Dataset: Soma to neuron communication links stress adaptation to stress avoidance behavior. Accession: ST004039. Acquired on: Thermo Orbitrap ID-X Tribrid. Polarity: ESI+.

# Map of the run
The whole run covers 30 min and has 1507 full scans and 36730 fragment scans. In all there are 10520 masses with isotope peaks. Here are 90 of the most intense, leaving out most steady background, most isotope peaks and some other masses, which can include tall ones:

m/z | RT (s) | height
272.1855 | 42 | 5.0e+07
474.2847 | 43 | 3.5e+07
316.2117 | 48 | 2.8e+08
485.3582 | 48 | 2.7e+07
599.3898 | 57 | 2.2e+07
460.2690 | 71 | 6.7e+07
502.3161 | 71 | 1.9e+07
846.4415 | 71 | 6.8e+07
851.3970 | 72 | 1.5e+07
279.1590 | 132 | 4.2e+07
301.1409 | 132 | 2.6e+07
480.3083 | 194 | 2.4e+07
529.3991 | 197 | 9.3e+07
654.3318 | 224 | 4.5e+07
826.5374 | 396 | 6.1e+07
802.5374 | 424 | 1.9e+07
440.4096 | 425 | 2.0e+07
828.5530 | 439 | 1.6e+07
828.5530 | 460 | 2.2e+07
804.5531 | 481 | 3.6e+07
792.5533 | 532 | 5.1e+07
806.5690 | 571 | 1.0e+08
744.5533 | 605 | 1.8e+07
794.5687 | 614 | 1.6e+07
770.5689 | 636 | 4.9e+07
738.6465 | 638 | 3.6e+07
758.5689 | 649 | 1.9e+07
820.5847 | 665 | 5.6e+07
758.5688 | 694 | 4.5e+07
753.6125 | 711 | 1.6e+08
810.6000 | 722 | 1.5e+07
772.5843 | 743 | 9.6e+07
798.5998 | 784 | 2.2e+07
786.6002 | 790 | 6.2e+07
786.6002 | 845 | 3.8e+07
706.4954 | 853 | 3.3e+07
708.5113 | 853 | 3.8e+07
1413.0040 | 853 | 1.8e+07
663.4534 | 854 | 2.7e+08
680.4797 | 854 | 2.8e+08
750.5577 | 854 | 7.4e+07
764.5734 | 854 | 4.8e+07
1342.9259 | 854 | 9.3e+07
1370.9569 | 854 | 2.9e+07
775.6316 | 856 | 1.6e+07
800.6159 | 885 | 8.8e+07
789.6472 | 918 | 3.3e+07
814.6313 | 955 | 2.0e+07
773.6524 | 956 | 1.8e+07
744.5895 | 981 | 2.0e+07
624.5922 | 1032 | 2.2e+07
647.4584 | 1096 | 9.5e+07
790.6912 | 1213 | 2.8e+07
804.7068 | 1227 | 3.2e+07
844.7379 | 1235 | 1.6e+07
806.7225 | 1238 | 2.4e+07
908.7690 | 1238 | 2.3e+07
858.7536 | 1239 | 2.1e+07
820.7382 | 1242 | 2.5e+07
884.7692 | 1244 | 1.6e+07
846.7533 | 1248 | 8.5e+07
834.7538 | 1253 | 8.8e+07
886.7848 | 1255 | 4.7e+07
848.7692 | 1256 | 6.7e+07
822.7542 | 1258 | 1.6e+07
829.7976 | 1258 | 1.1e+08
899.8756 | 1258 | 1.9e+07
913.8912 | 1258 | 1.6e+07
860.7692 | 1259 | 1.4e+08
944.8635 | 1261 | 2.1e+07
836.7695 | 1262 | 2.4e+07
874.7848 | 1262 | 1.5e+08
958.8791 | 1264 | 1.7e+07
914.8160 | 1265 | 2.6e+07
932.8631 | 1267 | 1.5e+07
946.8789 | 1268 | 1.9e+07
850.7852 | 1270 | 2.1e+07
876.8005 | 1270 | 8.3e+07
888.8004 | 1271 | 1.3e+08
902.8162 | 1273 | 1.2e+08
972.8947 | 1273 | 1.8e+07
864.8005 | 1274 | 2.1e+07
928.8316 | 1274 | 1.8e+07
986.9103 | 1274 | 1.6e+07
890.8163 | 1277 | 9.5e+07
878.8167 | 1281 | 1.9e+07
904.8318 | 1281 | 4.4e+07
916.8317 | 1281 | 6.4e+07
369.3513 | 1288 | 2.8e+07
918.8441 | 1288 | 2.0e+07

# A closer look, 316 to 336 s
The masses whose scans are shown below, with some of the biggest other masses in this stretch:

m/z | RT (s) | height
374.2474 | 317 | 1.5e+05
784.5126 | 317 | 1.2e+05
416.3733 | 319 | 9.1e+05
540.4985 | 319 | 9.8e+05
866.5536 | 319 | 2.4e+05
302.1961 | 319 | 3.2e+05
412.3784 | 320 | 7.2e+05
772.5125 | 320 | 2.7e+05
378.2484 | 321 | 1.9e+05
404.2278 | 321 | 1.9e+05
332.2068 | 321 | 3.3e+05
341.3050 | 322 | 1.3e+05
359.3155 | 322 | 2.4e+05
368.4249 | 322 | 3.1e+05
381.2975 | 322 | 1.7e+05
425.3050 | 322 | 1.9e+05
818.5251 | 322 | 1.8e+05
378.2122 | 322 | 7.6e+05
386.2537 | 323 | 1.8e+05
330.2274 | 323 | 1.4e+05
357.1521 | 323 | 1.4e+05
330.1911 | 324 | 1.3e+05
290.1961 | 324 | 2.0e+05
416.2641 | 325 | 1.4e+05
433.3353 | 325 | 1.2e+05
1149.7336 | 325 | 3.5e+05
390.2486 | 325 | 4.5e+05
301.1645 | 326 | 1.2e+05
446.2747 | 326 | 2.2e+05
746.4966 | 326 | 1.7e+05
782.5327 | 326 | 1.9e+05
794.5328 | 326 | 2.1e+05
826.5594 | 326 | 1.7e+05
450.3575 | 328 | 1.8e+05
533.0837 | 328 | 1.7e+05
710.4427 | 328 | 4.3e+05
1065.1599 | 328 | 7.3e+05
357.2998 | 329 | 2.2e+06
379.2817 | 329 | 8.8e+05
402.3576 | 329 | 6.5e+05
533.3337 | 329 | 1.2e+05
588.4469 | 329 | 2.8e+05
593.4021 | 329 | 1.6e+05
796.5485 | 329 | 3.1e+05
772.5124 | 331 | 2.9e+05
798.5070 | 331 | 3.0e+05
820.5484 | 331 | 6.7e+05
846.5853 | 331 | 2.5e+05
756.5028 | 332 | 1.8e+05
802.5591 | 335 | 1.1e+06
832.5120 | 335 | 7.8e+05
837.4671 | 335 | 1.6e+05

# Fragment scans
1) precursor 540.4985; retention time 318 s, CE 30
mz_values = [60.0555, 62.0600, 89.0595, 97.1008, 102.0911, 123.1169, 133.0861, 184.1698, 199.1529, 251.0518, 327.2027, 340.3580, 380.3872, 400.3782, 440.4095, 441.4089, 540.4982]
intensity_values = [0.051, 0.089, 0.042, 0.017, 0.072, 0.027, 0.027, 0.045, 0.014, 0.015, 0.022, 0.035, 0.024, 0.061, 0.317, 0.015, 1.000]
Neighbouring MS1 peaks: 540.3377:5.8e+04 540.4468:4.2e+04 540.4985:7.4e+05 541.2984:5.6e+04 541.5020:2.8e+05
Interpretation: Best ion formula, uncertain: C33H66NO4+. Confidence 0.77.
Annotated peaks:
62.0600 C2H8NO+
97.1008 C7H13+
102.0911 C5H12NO+
123.1169 C9H15+
184.1698 C11H22NO+
380.3872 C25H50NO+
400.3782 C24H50NO3+
440.4095 C27H54NO3+
441.4089 C31H53O+
540.4982 C33H66NO4+ (precursor)

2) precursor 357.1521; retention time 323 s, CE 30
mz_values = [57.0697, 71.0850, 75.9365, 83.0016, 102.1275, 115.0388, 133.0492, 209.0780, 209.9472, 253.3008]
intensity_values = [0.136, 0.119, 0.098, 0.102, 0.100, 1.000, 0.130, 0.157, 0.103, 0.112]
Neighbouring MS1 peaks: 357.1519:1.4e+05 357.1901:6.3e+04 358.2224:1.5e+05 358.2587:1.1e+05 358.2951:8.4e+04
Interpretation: Low-mass fragments fit 133.0492 C5H9O4+, 115.0388 C5H7O3+, 102.1275 C6H16N+, 71.0850 C5H11+, 57.0697 C4H9+.

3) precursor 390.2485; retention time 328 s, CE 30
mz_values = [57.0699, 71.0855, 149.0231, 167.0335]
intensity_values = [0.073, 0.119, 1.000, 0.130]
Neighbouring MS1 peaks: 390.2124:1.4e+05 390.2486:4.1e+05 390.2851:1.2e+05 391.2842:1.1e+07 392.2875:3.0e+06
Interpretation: Low-mass fragments fit 71.0855 C5H11+, 57.0699 C4H9+.

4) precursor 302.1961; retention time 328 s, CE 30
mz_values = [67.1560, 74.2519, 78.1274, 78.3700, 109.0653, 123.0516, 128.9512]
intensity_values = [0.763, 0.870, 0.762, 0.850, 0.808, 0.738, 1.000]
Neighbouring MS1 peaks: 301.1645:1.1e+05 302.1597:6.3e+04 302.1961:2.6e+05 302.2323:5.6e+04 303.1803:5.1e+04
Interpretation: Ion formula C15H28NO5+; adduct and structure open. A better scan would help confirm this. Some main peaks are unassigned, so the spectrum may be mixed.

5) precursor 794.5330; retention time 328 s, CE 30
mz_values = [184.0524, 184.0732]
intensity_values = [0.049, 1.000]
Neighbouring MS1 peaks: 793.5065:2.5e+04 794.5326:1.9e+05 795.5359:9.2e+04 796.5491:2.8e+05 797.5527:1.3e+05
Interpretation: A weak lead: PC 36:6;O, C44H76NO9P, [M+H]+. Confidence 0.65.
Annotated peaks:
184.0732 C5H15NO4P+

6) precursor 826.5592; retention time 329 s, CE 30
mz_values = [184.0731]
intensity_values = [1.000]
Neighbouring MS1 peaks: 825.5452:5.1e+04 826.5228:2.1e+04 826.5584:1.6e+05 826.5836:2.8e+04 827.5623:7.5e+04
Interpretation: Best ion formula, uncertain: C45H81NO10P+. Confidence 0.69.
Annotated peaks:
184.0731 C5H15NO4P+

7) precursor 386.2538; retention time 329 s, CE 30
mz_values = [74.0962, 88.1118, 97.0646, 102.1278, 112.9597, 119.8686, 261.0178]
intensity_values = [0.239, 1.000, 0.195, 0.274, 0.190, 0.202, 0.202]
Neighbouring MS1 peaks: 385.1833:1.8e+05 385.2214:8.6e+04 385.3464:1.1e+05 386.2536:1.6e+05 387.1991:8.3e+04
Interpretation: Best ion formula, uncertain: C20H36NO6+. Confidence 0.62. The spectrum may be mixed.
Annotated peaks:
74.0962 C4H12N+
88.1118 C5H14N+
97.0646 C6H9O+
102.1278 C6H16N+

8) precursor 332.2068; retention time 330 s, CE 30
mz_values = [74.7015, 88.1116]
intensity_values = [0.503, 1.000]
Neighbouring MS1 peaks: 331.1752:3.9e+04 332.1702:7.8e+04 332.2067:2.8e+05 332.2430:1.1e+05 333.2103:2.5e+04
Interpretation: Ion formula C16H30NO6+; adduct and structure open. A better scan would help confirm this. Confidence 0.90.
Annotated peaks:
88.1116 C5H14N+

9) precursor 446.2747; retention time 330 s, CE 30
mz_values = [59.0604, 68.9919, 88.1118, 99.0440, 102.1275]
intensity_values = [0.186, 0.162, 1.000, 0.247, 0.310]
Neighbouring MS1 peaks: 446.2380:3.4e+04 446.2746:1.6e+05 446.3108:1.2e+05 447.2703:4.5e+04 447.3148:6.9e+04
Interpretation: Low-mass fragments fit 102.1275 C6H16N+, 99.0440 C5H7O2+, 88.1118 C5H14N+, 59.0604 C2H7N2+. The spectrum may be mixed.

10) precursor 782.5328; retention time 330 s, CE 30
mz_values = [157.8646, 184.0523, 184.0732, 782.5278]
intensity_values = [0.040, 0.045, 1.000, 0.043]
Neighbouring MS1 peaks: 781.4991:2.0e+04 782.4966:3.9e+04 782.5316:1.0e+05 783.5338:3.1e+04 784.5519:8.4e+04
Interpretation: Best ion formula, uncertain: C43H77NO9P+.
Annotated peaks:
184.0732 C5H15NO4P+
782.5278 C43H77NO9P+ (precursor)

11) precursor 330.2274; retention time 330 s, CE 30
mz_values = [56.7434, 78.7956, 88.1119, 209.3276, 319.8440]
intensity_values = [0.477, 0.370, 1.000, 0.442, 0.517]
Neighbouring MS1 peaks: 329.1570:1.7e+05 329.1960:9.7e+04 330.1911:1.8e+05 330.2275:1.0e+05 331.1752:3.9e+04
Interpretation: Best ion formula, uncertain: C17H32NO5+. A better scan would help confirm this. Some main peaks are unassigned, so the spectrum may be mixed. The spectrum may be mixed.

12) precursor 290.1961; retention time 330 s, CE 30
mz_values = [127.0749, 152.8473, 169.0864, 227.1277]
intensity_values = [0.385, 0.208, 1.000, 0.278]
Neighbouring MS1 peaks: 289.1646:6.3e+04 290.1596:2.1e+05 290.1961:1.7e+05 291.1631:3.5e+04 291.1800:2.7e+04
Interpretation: Best ion formula, uncertain: C14H28NO5+. A better scan would help confirm this. Some main peaks are unassigned, so the spectrum may be mixed. The spectrum may be mixed.

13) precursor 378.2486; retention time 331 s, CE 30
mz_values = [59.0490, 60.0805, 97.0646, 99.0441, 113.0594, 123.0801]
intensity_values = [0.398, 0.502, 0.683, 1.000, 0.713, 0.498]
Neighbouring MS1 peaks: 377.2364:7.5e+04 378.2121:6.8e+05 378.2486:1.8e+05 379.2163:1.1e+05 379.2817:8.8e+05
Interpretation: Ion formula C18H36NO7+; adduct and structure open. Confidence 0.92.
Annotated peaks:
59.0490 C3H7O+
60.0805 C3H10N+
97.0646 C6H9O+
99.0441 C5H7O2+
113.0594 C6H9O2+
123.0801 C8H11O+

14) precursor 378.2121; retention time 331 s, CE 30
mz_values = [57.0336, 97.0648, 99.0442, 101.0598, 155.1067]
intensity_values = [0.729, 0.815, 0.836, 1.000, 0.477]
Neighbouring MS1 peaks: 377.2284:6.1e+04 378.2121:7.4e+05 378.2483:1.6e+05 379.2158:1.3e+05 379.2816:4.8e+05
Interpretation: Ion formula C17H32NO8+; adduct and structure open. Confidence 0.90.
Annotated peaks:
57.0336 C3H5O+
97.0648 C6H9O+
99.0442 C5H7O2+
101.0598 C5H9O2+
155.1067 C9H15O2+

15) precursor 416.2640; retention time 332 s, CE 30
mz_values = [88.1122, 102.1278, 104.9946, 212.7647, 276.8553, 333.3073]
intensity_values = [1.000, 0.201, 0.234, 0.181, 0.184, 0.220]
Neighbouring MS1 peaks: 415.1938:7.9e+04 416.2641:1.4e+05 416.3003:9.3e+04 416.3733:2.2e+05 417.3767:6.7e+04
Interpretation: Best ion formula, uncertain: C21H38NO7+. This ion alone may not settle the call. Confidence 0.59. The spectrum may be mixed.
Annotated peaks:
88.1122 C5H14N+
102.1278 C6H16N+

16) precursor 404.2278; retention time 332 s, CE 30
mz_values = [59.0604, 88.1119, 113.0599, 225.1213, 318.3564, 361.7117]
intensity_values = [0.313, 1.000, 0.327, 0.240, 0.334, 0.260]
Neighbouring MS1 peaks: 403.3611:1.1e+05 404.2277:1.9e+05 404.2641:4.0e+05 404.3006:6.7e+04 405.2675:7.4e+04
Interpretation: Low-mass fragments fit 113.0599 C6H9O2+, 88.1119 C5H14N+, 59.0604 C2H7N2+. The spectrum may be mixed.

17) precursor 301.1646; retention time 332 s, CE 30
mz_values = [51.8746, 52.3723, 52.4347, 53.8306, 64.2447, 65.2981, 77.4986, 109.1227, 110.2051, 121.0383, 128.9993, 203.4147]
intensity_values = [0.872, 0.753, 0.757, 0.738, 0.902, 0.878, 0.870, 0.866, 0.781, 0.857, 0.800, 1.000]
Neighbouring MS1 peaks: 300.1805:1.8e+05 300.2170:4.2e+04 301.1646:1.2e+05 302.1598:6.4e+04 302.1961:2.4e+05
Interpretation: Best ion formula, uncertain: C15H25O6+. This ion alone may not settle the call. Some main peaks are unassigned, so the spectrum may be mixed.

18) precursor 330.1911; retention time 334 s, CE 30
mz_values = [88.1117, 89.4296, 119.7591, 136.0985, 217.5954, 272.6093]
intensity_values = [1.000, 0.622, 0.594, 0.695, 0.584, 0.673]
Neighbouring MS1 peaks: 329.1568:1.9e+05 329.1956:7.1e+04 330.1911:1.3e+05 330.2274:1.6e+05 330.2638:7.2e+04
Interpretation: Best ion formula, uncertain: C16H28NO6+. A better scan would help confirm this. Some main peaks are unassigned, so the spectrum may be mixed. The spectrum may be mixed.

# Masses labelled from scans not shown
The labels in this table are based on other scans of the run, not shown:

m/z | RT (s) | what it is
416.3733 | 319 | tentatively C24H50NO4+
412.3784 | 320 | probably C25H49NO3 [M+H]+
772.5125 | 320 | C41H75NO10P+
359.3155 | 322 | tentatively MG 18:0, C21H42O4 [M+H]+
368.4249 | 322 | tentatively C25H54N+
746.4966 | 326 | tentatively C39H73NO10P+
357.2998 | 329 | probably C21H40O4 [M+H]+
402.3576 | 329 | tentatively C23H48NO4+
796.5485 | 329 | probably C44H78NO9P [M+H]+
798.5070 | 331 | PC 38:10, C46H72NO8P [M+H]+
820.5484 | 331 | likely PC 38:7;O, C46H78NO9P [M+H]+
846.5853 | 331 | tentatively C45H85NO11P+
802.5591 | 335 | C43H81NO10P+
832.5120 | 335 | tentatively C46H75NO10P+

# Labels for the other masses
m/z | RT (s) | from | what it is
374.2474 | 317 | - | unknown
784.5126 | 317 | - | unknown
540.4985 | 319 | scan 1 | tentatively C33H66NO4+
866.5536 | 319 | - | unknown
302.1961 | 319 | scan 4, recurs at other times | probably C15H28NO5+ (the spectrum may be mixed) (perhaps background, or a peak's tail)
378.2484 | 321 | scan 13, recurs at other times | C18H36NO7+ (perhaps background, or a peak's tail)
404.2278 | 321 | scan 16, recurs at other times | unknown (perhaps background, or a peak's tail)
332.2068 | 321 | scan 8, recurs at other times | probably C16H30NO6+ (perhaps background, or a peak's tail)
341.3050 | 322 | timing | probably [M+H-H2O]+ of the molecule that gives 359.3155 (tentatively MG 18:0)
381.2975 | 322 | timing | probably [M+Na]+ of the molecule that gives 359.3155 (tentatively MG 18:0)
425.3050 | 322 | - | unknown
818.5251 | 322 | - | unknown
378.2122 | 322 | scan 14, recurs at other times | C17H32NO8+ (perhaps background, or a peak's tail)
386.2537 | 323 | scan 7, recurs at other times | tentatively C20H36NO6+ (the spectrum may be mixed) (perhaps background, or a peak's tail)
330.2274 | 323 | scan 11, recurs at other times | tentatively C17H32NO5+ (the spectrum may be mixed) (perhaps background, or a peak's tail)
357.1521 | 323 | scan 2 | unknown
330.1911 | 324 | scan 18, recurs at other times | tentatively C16H28NO6+ (the spectrum may be mixed) (perhaps background, or a peak's tail)
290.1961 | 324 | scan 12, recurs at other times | tentatively C14H28NO5+ (the spectrum may be mixed) (perhaps background, or a peak's tail)
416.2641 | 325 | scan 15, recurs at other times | tentatively C21H38NO7+ (the spectrum may be mixed) (perhaps background, or a peak's tail)
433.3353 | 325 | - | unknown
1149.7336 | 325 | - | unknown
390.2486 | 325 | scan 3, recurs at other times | unknown (perhaps background, or a peak's tail)
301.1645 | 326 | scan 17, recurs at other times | tentatively C15H25O6+ (the spectrum may be mixed) (perhaps background, or a peak's tail)
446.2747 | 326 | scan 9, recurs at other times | unknown (perhaps background, or a peak's tail)
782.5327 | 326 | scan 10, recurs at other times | tentatively C43H77NO9P+ (perhaps background, or a peak's tail)
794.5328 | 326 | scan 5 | tentatively PC 36:6;O, C44H76NO9P [M+H]+
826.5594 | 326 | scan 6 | tentatively C45H81NO10P+
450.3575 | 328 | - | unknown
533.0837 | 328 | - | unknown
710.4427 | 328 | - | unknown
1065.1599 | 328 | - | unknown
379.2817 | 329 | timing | probably [M+Na]+ of the molecule that gives 357.2998 (C21H40O4)
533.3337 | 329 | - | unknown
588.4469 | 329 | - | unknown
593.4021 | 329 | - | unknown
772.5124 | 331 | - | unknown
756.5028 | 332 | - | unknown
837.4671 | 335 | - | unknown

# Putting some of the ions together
- At 322 s, 3 masses probably come from one molecule, tentatively MG 18:0 (C21H42O4): 359.3155 [M+H]+, 381.2975 [M+Na]+ and 341.3050 [M+H-H2O]+.
- At 329 s, 2 masses probably come from one molecule, C21H40O4: 357.2998 [M+H]+ and 379.2817 [M+Na]+.